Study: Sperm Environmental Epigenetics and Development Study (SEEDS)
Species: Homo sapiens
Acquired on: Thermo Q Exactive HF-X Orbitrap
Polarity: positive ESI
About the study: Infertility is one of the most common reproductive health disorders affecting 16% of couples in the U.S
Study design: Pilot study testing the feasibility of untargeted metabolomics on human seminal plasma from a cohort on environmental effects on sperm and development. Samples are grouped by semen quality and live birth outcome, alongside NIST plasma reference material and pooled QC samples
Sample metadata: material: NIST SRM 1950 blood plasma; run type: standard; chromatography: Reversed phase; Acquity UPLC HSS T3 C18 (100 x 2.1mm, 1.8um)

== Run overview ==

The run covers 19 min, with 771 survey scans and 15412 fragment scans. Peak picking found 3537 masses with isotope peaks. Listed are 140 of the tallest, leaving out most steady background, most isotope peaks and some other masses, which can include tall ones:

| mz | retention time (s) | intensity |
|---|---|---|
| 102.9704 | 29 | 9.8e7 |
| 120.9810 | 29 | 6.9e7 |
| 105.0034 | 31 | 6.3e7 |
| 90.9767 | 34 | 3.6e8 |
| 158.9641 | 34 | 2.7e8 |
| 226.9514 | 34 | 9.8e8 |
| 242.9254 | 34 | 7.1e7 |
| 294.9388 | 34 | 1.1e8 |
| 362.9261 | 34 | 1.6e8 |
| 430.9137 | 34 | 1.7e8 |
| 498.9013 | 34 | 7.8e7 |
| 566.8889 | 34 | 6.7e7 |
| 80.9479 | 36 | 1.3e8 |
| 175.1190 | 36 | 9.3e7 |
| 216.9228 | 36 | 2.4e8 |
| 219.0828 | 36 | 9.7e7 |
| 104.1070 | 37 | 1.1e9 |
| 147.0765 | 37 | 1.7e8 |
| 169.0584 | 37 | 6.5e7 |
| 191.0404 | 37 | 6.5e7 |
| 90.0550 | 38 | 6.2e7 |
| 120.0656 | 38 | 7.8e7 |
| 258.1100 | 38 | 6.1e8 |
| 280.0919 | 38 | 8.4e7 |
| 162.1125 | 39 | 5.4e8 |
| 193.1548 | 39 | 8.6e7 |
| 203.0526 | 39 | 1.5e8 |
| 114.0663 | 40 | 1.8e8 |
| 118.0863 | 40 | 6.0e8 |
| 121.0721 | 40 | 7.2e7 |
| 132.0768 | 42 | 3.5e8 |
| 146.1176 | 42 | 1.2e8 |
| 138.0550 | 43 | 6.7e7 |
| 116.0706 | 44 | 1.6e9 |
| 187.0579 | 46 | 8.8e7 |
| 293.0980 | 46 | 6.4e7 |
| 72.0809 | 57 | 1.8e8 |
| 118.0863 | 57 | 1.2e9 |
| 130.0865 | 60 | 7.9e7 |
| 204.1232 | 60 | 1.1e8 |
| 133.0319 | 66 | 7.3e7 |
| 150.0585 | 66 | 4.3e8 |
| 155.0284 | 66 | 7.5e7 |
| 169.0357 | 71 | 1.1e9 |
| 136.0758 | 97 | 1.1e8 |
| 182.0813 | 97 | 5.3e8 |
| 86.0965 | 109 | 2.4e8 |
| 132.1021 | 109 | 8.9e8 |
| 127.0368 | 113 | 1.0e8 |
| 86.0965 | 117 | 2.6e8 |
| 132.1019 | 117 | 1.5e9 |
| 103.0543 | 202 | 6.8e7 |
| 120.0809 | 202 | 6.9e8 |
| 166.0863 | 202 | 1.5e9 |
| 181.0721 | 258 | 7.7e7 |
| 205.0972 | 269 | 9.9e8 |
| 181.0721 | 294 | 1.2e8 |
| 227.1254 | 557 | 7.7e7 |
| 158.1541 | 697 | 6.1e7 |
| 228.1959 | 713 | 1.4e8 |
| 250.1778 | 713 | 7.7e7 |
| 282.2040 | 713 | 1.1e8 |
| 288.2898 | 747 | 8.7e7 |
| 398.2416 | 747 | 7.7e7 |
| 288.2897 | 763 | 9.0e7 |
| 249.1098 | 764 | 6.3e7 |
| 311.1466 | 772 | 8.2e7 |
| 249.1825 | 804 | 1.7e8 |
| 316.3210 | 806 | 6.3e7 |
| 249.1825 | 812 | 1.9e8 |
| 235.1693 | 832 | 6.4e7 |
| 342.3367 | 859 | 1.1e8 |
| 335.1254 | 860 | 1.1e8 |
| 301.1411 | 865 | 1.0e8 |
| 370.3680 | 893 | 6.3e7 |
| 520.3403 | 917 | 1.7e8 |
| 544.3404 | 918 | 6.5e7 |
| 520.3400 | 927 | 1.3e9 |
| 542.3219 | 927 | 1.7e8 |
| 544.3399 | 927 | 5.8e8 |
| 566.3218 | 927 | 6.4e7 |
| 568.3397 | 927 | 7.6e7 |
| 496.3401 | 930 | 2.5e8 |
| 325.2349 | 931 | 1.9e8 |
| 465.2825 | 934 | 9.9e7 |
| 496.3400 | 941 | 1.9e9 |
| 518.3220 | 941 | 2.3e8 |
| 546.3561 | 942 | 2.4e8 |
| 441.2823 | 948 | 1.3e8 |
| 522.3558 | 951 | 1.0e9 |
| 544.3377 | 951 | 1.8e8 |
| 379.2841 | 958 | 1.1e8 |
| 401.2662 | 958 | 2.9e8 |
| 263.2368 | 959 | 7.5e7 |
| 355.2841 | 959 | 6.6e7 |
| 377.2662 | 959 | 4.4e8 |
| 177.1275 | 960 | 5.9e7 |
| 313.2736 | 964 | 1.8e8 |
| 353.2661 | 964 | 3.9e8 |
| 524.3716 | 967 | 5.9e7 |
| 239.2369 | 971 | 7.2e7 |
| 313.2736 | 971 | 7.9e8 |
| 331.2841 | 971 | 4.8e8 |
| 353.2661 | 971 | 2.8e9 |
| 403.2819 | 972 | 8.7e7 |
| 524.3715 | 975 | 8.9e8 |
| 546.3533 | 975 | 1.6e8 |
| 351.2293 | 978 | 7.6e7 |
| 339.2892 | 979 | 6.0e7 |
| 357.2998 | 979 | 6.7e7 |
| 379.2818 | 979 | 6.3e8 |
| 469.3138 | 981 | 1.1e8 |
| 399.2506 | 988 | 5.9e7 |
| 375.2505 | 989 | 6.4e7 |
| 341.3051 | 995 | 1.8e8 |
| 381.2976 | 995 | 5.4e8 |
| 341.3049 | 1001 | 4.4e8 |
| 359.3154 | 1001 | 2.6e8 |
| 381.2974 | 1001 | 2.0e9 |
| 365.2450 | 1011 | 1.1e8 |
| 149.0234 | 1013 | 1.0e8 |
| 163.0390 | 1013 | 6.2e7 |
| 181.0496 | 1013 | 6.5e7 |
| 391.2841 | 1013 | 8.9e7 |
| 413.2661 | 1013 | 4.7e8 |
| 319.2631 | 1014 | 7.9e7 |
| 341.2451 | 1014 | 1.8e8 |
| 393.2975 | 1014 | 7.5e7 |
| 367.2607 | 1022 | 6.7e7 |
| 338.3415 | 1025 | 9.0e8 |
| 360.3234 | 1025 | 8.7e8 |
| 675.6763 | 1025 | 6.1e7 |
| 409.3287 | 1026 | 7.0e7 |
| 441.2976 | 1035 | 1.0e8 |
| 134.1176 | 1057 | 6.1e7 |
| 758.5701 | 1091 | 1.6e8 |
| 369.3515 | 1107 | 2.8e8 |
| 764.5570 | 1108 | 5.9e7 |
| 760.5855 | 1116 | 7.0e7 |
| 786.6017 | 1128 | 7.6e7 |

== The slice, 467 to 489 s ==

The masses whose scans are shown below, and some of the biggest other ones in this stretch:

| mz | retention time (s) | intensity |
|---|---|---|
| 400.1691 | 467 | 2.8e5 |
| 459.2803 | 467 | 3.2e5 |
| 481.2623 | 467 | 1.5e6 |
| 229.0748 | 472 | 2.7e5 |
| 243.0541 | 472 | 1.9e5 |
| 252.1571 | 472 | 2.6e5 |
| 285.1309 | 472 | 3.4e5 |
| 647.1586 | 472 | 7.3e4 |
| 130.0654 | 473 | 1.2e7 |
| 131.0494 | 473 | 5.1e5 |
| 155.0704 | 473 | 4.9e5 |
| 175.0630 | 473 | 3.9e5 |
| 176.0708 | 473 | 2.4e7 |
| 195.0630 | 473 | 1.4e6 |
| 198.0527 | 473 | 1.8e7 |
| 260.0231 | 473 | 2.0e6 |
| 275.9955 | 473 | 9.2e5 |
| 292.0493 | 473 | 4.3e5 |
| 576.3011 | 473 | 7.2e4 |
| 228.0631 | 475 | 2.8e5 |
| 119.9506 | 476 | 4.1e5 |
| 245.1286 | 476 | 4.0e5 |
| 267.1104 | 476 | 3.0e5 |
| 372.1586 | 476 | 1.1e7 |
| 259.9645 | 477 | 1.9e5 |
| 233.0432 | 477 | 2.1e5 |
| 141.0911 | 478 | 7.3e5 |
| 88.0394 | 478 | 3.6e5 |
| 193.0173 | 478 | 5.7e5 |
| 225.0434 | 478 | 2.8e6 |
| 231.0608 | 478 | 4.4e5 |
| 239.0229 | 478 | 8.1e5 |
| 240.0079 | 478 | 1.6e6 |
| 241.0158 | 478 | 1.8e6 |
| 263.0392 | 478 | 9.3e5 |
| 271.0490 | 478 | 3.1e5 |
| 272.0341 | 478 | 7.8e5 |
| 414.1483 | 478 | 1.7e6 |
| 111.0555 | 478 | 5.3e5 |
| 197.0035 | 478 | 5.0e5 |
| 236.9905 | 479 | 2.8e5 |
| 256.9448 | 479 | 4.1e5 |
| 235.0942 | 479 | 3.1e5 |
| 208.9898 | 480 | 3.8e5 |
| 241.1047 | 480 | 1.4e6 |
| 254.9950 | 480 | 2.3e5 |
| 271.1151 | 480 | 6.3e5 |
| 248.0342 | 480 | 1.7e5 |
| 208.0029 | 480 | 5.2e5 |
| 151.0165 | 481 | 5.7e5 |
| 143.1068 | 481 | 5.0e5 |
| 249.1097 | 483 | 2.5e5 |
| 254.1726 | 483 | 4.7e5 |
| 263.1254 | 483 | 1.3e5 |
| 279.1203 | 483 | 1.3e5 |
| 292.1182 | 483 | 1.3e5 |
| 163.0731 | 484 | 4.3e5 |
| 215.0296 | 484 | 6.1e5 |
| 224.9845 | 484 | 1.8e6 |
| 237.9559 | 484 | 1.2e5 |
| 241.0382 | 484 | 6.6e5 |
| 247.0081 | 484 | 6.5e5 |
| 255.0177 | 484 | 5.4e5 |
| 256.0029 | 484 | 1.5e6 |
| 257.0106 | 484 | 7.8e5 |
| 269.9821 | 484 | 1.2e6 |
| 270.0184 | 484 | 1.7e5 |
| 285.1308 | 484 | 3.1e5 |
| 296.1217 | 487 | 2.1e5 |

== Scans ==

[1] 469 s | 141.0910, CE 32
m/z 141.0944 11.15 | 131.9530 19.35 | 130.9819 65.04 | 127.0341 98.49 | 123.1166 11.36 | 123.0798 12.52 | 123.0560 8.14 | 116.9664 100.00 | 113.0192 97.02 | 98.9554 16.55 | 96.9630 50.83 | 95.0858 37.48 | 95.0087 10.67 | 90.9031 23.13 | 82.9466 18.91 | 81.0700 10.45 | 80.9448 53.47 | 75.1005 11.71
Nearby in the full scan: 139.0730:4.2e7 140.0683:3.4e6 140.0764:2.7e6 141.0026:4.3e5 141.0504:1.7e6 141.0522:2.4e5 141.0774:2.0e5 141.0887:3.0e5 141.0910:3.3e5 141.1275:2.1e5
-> Best ion formula, uncertain: C8H13O2+. This spectrum alone may not be enough to confirm it. Some main peaks are unassigned, so the spectrum may be mixed. The spectrum may be mixed.

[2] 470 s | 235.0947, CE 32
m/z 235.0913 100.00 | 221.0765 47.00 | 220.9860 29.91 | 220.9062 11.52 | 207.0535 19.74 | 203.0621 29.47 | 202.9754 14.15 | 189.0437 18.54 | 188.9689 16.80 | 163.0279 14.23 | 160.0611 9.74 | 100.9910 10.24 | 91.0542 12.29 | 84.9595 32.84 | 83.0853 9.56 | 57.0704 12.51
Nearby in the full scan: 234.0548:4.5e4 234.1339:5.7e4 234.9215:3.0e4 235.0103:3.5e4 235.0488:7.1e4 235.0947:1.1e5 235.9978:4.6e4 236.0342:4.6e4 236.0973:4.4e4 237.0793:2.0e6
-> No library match. No formula scored well. Low-mass fragments fit 91.0542 C7H7+, 83.0853 C6H11+, 57.0704 C4H9+. Often a marker: 91.0542 (benzyl or tropylium); isomers are possible. The spectrum may be mixed.

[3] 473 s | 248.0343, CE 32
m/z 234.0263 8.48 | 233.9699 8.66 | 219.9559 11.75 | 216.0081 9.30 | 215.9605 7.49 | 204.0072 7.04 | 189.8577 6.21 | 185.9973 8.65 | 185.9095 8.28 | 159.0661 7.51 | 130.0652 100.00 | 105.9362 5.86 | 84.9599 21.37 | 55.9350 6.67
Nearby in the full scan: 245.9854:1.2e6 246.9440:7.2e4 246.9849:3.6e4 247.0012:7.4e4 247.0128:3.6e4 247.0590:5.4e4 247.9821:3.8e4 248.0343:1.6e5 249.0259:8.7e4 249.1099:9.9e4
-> Likely inorganic or metal-containing ion. A better scan would help confirm this.

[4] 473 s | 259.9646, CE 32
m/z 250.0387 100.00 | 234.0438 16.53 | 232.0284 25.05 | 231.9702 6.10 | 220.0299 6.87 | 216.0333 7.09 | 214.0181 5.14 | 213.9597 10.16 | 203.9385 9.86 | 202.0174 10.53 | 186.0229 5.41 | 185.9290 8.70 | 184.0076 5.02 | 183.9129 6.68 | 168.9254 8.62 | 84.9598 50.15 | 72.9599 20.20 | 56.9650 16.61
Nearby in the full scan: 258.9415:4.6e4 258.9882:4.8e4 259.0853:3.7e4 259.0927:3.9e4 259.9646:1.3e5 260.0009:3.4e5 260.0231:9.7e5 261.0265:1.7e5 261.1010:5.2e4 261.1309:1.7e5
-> Likely inorganic or metal-containing ion. The spectrum may be mixed.

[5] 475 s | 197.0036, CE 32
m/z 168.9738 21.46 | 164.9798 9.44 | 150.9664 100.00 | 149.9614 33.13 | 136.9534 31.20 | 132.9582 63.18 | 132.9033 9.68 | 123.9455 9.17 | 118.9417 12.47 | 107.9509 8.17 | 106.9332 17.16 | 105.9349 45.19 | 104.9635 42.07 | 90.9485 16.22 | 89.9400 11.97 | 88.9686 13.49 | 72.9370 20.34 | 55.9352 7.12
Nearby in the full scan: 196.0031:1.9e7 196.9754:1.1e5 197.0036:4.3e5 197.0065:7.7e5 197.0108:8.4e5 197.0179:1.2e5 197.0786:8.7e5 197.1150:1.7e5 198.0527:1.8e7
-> Likely inorganic or metal-containing ion. The spectrum may be mixed.

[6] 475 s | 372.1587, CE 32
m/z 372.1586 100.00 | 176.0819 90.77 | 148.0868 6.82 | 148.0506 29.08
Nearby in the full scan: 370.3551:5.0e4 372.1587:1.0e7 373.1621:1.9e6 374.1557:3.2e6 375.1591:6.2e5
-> Best structure, with high confidence: Trazodone, O=c1n(CCCN2CCN(c3cccc(Cl)c3)CC2)nc2ccccn12 (C19H22ClN5O, [M+H]+). Class: Diazinanes.
Fragment ions:
  148.0506 = C7H6N3O+ (*Cn1nc2ccccn2c1=O)
  148.0868 = C8H10N3+
  176.0819 = C9H10N3O+ (*CCCn1nc2ccccn2c1=O)
  372.1586 = precursor
Structure candidates for C19H22ClN5O [M+H]+, most likely first:
  Trazodone, O=c1n(CCCN2CCN(c3cccc(Cl)c3)CC2)nc2ccccn12 1.00
  none of these 0.00

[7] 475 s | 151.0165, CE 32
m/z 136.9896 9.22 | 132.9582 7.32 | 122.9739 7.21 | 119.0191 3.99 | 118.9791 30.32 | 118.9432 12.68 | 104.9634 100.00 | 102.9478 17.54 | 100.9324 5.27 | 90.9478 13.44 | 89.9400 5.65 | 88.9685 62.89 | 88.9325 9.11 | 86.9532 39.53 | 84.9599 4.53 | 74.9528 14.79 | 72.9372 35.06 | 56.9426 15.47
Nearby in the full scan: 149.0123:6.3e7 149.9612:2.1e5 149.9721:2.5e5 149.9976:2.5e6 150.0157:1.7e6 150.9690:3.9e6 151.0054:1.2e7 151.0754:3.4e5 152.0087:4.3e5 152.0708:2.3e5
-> Likely inorganic or metal-containing ion. The spectrum may be mixed.

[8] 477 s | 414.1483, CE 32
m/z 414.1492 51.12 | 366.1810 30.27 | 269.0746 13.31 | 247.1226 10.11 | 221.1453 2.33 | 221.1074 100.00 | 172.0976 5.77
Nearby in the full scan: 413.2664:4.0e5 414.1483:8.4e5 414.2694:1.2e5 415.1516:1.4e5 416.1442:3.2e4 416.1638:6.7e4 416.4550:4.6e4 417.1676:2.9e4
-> Likely formula C21H23N3O4S ([M+H]+, ion C21H24N3O4S+).
Fragment ions:
  172.0976 = C8H14NO3+
  221.1074 = C15H13N2+
  247.1226 = C17H15N2+
  269.0746 = C15H13N2OS+
  366.1810 = C21H24N3O3+ (OS lost)
  414.1492 = precursor
Structure candidates for C21H23N3O4S [M+H]+, most likely first:
  O=C(O)COCCN1CCN(C2=Nc3ccccc3S(=O)c3ccccc32)CC1 (in silico) 0.20
  none of these 0.80

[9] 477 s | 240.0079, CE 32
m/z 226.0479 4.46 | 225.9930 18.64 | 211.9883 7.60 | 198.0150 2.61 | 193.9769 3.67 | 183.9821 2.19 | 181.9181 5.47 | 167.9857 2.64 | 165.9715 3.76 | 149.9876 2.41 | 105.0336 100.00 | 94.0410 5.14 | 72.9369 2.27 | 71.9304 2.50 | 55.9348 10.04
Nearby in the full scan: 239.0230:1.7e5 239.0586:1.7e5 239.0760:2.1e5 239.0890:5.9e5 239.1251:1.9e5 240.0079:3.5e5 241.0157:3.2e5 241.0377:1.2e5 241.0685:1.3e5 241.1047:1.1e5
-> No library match. Tentative formulas, best first: C8H6N3O4S+ 0.34.

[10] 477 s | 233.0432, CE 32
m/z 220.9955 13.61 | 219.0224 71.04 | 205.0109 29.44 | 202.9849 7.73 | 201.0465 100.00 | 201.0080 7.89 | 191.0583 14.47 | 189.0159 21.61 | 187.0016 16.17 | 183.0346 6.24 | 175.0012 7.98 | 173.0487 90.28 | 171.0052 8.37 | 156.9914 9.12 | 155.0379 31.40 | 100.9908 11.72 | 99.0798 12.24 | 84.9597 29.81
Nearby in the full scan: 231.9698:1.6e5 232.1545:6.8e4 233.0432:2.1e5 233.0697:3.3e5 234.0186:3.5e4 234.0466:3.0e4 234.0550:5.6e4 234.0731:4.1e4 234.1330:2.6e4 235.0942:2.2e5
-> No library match. No formula scored well. The spectrum may be mixed.

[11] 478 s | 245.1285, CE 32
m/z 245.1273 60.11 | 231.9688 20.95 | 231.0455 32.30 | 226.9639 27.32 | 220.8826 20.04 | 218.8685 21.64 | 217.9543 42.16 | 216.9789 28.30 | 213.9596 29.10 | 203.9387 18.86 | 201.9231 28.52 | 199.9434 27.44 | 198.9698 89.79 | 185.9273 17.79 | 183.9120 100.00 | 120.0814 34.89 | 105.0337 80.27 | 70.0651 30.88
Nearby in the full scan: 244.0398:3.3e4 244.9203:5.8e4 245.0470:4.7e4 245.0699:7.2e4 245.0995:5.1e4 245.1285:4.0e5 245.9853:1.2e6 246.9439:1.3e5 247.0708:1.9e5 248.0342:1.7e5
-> Ion formula C14H17N2O2+; adduct and structure open. Some main peaks are unassigned, so the spectrum may be mixed.

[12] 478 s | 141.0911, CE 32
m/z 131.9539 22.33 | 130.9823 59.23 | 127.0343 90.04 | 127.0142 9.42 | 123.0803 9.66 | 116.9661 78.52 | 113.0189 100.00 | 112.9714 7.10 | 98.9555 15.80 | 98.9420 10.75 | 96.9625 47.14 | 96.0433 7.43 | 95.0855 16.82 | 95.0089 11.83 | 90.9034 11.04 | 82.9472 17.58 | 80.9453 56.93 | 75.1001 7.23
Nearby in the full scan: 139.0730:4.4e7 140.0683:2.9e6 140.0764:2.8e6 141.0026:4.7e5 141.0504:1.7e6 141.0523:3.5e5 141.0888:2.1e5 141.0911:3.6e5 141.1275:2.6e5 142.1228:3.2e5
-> Best ion formula, uncertain: C8H13O2+. This spectrum alone may not be enough to confirm it. Some main peaks are unassigned, so the spectrum may be mixed. The spectrum may be mixed.

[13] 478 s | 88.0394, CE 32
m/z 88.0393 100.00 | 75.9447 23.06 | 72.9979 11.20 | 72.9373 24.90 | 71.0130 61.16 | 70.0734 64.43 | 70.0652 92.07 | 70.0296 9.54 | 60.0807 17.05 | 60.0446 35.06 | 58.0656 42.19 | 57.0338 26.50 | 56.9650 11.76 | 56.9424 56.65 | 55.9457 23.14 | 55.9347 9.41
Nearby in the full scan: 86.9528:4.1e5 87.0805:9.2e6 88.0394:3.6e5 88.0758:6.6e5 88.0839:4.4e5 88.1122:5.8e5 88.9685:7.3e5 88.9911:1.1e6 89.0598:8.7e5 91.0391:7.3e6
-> Likely formula C3H5NO2 ([M+H]+, ion C3H6NO2+). The spectrum may be mixed.

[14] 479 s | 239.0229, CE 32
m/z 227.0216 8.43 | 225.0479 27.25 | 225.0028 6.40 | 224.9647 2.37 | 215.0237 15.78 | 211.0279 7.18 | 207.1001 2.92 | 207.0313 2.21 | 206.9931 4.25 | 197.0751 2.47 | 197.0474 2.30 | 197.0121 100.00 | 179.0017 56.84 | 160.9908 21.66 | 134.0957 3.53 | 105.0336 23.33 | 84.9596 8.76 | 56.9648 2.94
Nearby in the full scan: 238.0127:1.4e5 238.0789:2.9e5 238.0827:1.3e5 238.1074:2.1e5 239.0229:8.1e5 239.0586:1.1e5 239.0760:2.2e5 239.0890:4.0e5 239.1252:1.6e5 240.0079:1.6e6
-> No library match. Tentative formulas, best first: C7H11O7S+ 0.13. Losses from the precursor: C2H2O to 197.0121, C2H4O2 to 179.0017. The spectrum may be mixed.

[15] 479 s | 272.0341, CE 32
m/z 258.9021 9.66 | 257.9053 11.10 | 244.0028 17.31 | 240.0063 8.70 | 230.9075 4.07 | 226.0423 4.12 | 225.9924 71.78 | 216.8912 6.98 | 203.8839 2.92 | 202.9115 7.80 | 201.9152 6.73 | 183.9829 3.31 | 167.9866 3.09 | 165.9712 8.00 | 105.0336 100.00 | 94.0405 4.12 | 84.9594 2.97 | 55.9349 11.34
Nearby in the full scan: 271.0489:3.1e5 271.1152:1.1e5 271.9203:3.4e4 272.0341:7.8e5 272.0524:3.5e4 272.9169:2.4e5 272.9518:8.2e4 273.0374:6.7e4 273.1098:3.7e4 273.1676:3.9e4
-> Likely inorganic or metal-containing ion. A better scan would help confirm this.

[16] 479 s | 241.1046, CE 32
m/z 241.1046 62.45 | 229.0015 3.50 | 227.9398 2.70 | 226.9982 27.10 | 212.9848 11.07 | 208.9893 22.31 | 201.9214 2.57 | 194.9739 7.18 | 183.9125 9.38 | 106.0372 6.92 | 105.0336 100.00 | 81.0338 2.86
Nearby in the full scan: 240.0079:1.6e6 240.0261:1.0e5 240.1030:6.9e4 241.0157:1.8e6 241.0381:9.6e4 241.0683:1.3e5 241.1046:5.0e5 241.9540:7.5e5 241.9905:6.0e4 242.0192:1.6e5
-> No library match. No formula scored well. The spectrum may be mixed.

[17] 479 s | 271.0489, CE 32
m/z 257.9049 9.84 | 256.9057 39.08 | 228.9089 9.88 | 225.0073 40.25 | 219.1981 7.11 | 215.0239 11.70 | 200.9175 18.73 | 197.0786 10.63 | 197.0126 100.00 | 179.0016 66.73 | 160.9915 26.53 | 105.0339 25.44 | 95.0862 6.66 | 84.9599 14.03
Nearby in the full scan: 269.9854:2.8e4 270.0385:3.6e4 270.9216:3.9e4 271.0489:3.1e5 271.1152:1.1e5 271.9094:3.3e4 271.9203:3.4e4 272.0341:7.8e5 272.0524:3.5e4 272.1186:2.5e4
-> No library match. No formula scored well. Losses from the precursor: C2H6O to 225.0073. Low-mass fragments fit 95.0862 C7H11+.

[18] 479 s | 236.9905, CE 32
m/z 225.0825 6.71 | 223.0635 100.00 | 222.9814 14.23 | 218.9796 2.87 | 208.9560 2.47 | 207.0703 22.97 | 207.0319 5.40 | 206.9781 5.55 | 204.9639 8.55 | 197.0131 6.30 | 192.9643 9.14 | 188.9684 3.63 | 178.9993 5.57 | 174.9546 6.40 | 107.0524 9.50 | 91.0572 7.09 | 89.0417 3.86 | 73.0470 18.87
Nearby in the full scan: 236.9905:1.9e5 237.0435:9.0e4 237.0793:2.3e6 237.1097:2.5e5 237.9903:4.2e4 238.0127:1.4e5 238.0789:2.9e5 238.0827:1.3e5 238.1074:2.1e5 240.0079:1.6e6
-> Likely siloxane background ion. The spectrum may be mixed.

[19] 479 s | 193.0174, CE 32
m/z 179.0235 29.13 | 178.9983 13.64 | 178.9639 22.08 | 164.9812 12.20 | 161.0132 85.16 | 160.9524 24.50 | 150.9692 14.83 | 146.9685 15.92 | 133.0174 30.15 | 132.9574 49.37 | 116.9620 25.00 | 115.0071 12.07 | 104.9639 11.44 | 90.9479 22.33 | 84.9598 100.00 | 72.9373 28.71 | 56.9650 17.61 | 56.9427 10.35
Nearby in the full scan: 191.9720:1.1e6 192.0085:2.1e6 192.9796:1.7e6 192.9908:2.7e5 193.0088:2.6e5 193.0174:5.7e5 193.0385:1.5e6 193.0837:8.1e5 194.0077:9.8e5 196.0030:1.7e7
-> Likely inorganic or metal-containing ion. The spectrum may be mixed.

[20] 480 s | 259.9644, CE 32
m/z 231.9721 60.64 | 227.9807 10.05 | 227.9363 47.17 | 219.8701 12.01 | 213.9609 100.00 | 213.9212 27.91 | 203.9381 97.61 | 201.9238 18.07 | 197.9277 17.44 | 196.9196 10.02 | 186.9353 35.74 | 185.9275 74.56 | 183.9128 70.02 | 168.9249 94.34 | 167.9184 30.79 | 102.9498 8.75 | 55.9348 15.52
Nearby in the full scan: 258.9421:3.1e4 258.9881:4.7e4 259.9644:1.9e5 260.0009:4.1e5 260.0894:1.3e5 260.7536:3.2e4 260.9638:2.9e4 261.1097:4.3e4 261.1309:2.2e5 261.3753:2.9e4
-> Likely inorganic or metal-containing ion. A better scan would help confirm this. The spectrum may be mixed.

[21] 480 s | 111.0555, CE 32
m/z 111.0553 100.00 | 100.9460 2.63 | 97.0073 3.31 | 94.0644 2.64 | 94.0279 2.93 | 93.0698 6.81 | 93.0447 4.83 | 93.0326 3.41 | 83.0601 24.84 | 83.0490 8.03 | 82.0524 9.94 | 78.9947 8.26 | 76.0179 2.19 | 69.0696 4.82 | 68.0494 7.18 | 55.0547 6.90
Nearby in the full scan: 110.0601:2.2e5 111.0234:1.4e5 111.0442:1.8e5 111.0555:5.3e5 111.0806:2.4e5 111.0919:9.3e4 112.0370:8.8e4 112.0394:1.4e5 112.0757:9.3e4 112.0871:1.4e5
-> Likely formula C5H6N2O ([M+H]+, ion C5H7N2O+). The spectrum may be mixed.
Fragment ions:
  55.0547 = C4H7+ (CN2O lost)
  68.0494 = C4H6N+ (HNCO lost)
  83.0601 = C4H7N2+ (CO lost)
  93.0447 = C5H5N2+ (H2O lost)
  94.0279 = C5H4NO+ (NH3 lost)
  111.0553 = precursor
Structure candidates for C5H6N2O [M+H]+, most likely first:
  Imidazole-4-acetaldehyde, O=CCc1c[nH]cn1 0.44
  none of these 0.56

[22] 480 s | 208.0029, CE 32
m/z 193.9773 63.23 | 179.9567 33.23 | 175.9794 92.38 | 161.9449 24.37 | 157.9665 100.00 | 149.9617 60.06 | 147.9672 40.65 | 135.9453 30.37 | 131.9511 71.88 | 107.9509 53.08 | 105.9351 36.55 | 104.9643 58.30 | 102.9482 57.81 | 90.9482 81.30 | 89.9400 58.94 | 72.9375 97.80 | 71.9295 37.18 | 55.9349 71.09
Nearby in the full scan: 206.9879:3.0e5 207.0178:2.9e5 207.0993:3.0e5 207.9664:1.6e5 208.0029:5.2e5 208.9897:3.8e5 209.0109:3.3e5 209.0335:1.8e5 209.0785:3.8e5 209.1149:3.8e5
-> Likely inorganic or metal-containing ion.

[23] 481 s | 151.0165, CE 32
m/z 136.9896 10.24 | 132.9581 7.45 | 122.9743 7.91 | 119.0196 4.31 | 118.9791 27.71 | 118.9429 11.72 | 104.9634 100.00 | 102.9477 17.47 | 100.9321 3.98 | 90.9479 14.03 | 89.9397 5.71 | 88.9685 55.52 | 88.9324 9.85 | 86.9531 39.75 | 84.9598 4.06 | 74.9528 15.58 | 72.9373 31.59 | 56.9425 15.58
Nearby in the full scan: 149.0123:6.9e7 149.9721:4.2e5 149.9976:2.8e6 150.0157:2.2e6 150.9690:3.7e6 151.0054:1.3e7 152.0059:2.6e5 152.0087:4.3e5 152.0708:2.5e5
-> Likely inorganic or metal-containing ion. The spectrum may be mixed.

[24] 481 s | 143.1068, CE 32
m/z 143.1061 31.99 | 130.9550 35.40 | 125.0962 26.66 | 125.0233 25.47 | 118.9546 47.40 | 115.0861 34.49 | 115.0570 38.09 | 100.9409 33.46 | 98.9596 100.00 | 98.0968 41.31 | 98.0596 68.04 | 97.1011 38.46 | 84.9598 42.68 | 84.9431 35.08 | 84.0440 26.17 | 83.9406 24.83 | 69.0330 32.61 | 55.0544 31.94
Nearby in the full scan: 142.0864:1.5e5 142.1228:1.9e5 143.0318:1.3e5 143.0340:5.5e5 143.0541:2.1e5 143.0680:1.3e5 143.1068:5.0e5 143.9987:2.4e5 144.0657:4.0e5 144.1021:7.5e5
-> Best ion formula, uncertain: C8H15O2+. This spectrum alone may not be enough to confirm it. The spectrum may be mixed.

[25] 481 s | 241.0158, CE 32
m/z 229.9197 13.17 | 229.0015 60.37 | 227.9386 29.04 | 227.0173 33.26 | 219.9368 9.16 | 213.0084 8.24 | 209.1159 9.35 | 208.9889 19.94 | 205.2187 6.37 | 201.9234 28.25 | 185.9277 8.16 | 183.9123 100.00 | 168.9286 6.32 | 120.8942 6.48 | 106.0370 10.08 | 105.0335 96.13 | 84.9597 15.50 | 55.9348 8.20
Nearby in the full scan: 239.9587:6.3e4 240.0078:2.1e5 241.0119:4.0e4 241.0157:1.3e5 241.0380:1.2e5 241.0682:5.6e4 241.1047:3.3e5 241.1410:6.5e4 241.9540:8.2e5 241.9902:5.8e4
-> Probably not a sample metabolite as such: iron adduct ion, FeC6H16NO3Cl+. The spectrum may be mixed.

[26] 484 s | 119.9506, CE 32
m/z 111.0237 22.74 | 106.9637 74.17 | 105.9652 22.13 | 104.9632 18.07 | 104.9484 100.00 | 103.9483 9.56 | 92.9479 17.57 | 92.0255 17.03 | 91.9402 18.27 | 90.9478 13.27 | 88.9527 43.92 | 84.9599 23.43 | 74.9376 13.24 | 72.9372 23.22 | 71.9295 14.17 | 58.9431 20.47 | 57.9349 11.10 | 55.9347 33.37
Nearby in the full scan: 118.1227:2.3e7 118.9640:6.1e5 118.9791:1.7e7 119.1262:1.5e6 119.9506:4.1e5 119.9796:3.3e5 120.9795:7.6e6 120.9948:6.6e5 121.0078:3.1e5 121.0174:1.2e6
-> Likely inorganic or metal-containing ion. The spectrum may be mixed.

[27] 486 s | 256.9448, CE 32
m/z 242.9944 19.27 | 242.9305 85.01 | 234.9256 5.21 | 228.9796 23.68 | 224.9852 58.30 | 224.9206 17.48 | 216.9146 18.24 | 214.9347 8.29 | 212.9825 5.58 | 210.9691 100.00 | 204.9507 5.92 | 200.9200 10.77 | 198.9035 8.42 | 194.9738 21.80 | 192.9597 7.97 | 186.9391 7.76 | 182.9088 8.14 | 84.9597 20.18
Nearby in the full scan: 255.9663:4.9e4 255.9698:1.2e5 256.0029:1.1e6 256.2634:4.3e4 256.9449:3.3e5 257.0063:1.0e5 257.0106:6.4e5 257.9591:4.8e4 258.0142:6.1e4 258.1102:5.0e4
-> Likely inorganic or metal-containing ion. The spectrum may be mixed.

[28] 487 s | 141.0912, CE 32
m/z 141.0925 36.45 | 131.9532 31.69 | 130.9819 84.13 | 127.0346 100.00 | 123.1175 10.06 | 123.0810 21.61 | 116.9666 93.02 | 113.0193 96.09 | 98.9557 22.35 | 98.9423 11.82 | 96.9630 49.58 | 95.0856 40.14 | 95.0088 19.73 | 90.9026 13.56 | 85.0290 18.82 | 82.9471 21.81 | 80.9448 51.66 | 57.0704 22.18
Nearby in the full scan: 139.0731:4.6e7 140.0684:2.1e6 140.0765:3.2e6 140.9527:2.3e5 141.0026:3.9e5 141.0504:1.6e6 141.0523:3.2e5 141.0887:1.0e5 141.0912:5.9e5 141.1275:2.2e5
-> Best ion formula, uncertain: C8H13O2+. This spectrum alone may not be enough to confirm it. Some main peaks are unassigned, so the spectrum may be mixed. The spectrum may be mixed.

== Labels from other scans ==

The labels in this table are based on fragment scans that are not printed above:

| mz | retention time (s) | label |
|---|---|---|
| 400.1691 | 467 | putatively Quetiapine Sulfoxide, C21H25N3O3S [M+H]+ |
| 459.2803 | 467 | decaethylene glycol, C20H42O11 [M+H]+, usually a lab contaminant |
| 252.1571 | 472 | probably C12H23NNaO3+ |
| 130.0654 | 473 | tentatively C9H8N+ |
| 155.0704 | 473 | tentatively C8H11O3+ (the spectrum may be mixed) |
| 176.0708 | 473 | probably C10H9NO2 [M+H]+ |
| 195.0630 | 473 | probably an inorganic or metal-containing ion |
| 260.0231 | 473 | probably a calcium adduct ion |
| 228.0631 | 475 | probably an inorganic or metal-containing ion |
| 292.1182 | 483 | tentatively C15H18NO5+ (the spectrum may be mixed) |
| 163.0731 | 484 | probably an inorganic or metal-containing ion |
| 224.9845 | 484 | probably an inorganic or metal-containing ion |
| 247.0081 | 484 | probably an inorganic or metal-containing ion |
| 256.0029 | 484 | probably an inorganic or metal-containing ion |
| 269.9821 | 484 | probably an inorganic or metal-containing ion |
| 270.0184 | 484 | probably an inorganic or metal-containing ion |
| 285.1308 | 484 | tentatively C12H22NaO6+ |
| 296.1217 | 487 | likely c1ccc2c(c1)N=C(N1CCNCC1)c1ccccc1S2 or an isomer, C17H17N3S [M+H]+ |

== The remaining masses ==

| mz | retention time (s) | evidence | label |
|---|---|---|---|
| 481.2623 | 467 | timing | probably [M+Na]+ of the molecule that gives 459.2803 (decaethylene glycol), usually a lab contaminant |
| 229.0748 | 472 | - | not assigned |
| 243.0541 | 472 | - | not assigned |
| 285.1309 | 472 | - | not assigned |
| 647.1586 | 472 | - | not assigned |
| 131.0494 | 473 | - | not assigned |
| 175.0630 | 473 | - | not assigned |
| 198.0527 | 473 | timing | probably [M+Na]+ of the molecule that gives 176.0708 (C10H9NO2) |
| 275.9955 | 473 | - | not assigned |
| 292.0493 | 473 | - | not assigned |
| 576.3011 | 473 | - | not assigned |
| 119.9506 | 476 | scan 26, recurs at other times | probably an inorganic or metal-containing ion (perhaps background, or a peak's tail) |
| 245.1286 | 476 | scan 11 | probably C14H17N2O2+ (the spectrum may be mixed) |
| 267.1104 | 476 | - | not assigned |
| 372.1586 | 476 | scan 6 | Trazodone, C19H22ClN5O [M+H]+ |
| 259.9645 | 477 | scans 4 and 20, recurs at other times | probably an inorganic or metal-containing ion (perhaps background, or a peak's tail) |
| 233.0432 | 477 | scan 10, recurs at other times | not assigned (perhaps background, or a peak's tail) |
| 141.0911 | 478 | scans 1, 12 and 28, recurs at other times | tentatively C8H13O2+ (the spectrum may be mixed) (perhaps background, or a peak's tail) |
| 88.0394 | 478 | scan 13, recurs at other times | probably C3H5NO2 [M+H]+ (the spectrum may be mixed) (perhaps background, or a peak's tail) |
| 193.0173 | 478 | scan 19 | probably an inorganic or metal-containing ion |
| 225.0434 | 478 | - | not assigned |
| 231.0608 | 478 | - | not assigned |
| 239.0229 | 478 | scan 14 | not assigned |
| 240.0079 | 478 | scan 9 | not assigned |
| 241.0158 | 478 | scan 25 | probably an iron adduct ion |
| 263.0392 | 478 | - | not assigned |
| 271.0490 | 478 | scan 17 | not assigned |
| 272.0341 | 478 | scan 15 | probably an inorganic or metal-containing ion |
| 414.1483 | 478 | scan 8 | probably C21H23N3O4S [M+H]+ |
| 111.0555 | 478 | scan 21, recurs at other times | probably C5H6N2O [M+H]+ (the spectrum may be mixed) (perhaps background, or a peak's tail) |
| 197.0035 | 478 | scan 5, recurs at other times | probably an inorganic or metal-containing ion (perhaps background, or a peak's tail) |
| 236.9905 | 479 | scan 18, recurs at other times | probably a siloxane background ion (perhaps background, or a peak's tail) |
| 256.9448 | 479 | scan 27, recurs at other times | probably an inorganic or metal-containing ion (perhaps background, or a peak's tail) |
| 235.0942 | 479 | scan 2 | not assigned |
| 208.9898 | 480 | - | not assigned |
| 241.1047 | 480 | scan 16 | not assigned |
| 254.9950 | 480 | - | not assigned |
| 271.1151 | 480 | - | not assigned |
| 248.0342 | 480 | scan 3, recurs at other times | probably an inorganic or metal-containing ion (perhaps background, or a peak's tail) |
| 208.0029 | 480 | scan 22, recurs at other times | probably an inorganic or metal-containing ion (perhaps background, or a peak's tail) |
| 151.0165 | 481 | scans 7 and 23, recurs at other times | probably an inorganic or metal-containing ion (perhaps background, or a peak's tail) |
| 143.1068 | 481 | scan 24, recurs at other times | tentatively C8H15O2+ (the spectrum may be mixed) (perhaps background, or a peak's tail) |
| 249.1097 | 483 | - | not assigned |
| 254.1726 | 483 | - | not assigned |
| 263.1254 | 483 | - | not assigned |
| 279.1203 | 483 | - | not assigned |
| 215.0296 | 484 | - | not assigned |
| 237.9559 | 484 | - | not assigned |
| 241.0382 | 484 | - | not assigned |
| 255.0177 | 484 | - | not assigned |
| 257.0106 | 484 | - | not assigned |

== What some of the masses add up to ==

- At 467 s, 2 masses probably come from one molecule, decaethylene glycol (C20H42O11), usually a lab contaminant: 459.2803 [M+H]+ and 481.2623 [M+Na]+.
- At 473 s, 2 masses probably come from one molecule, C10H9NO2: 176.0708 [M+H]+ and 198.0527 [M+Na]+.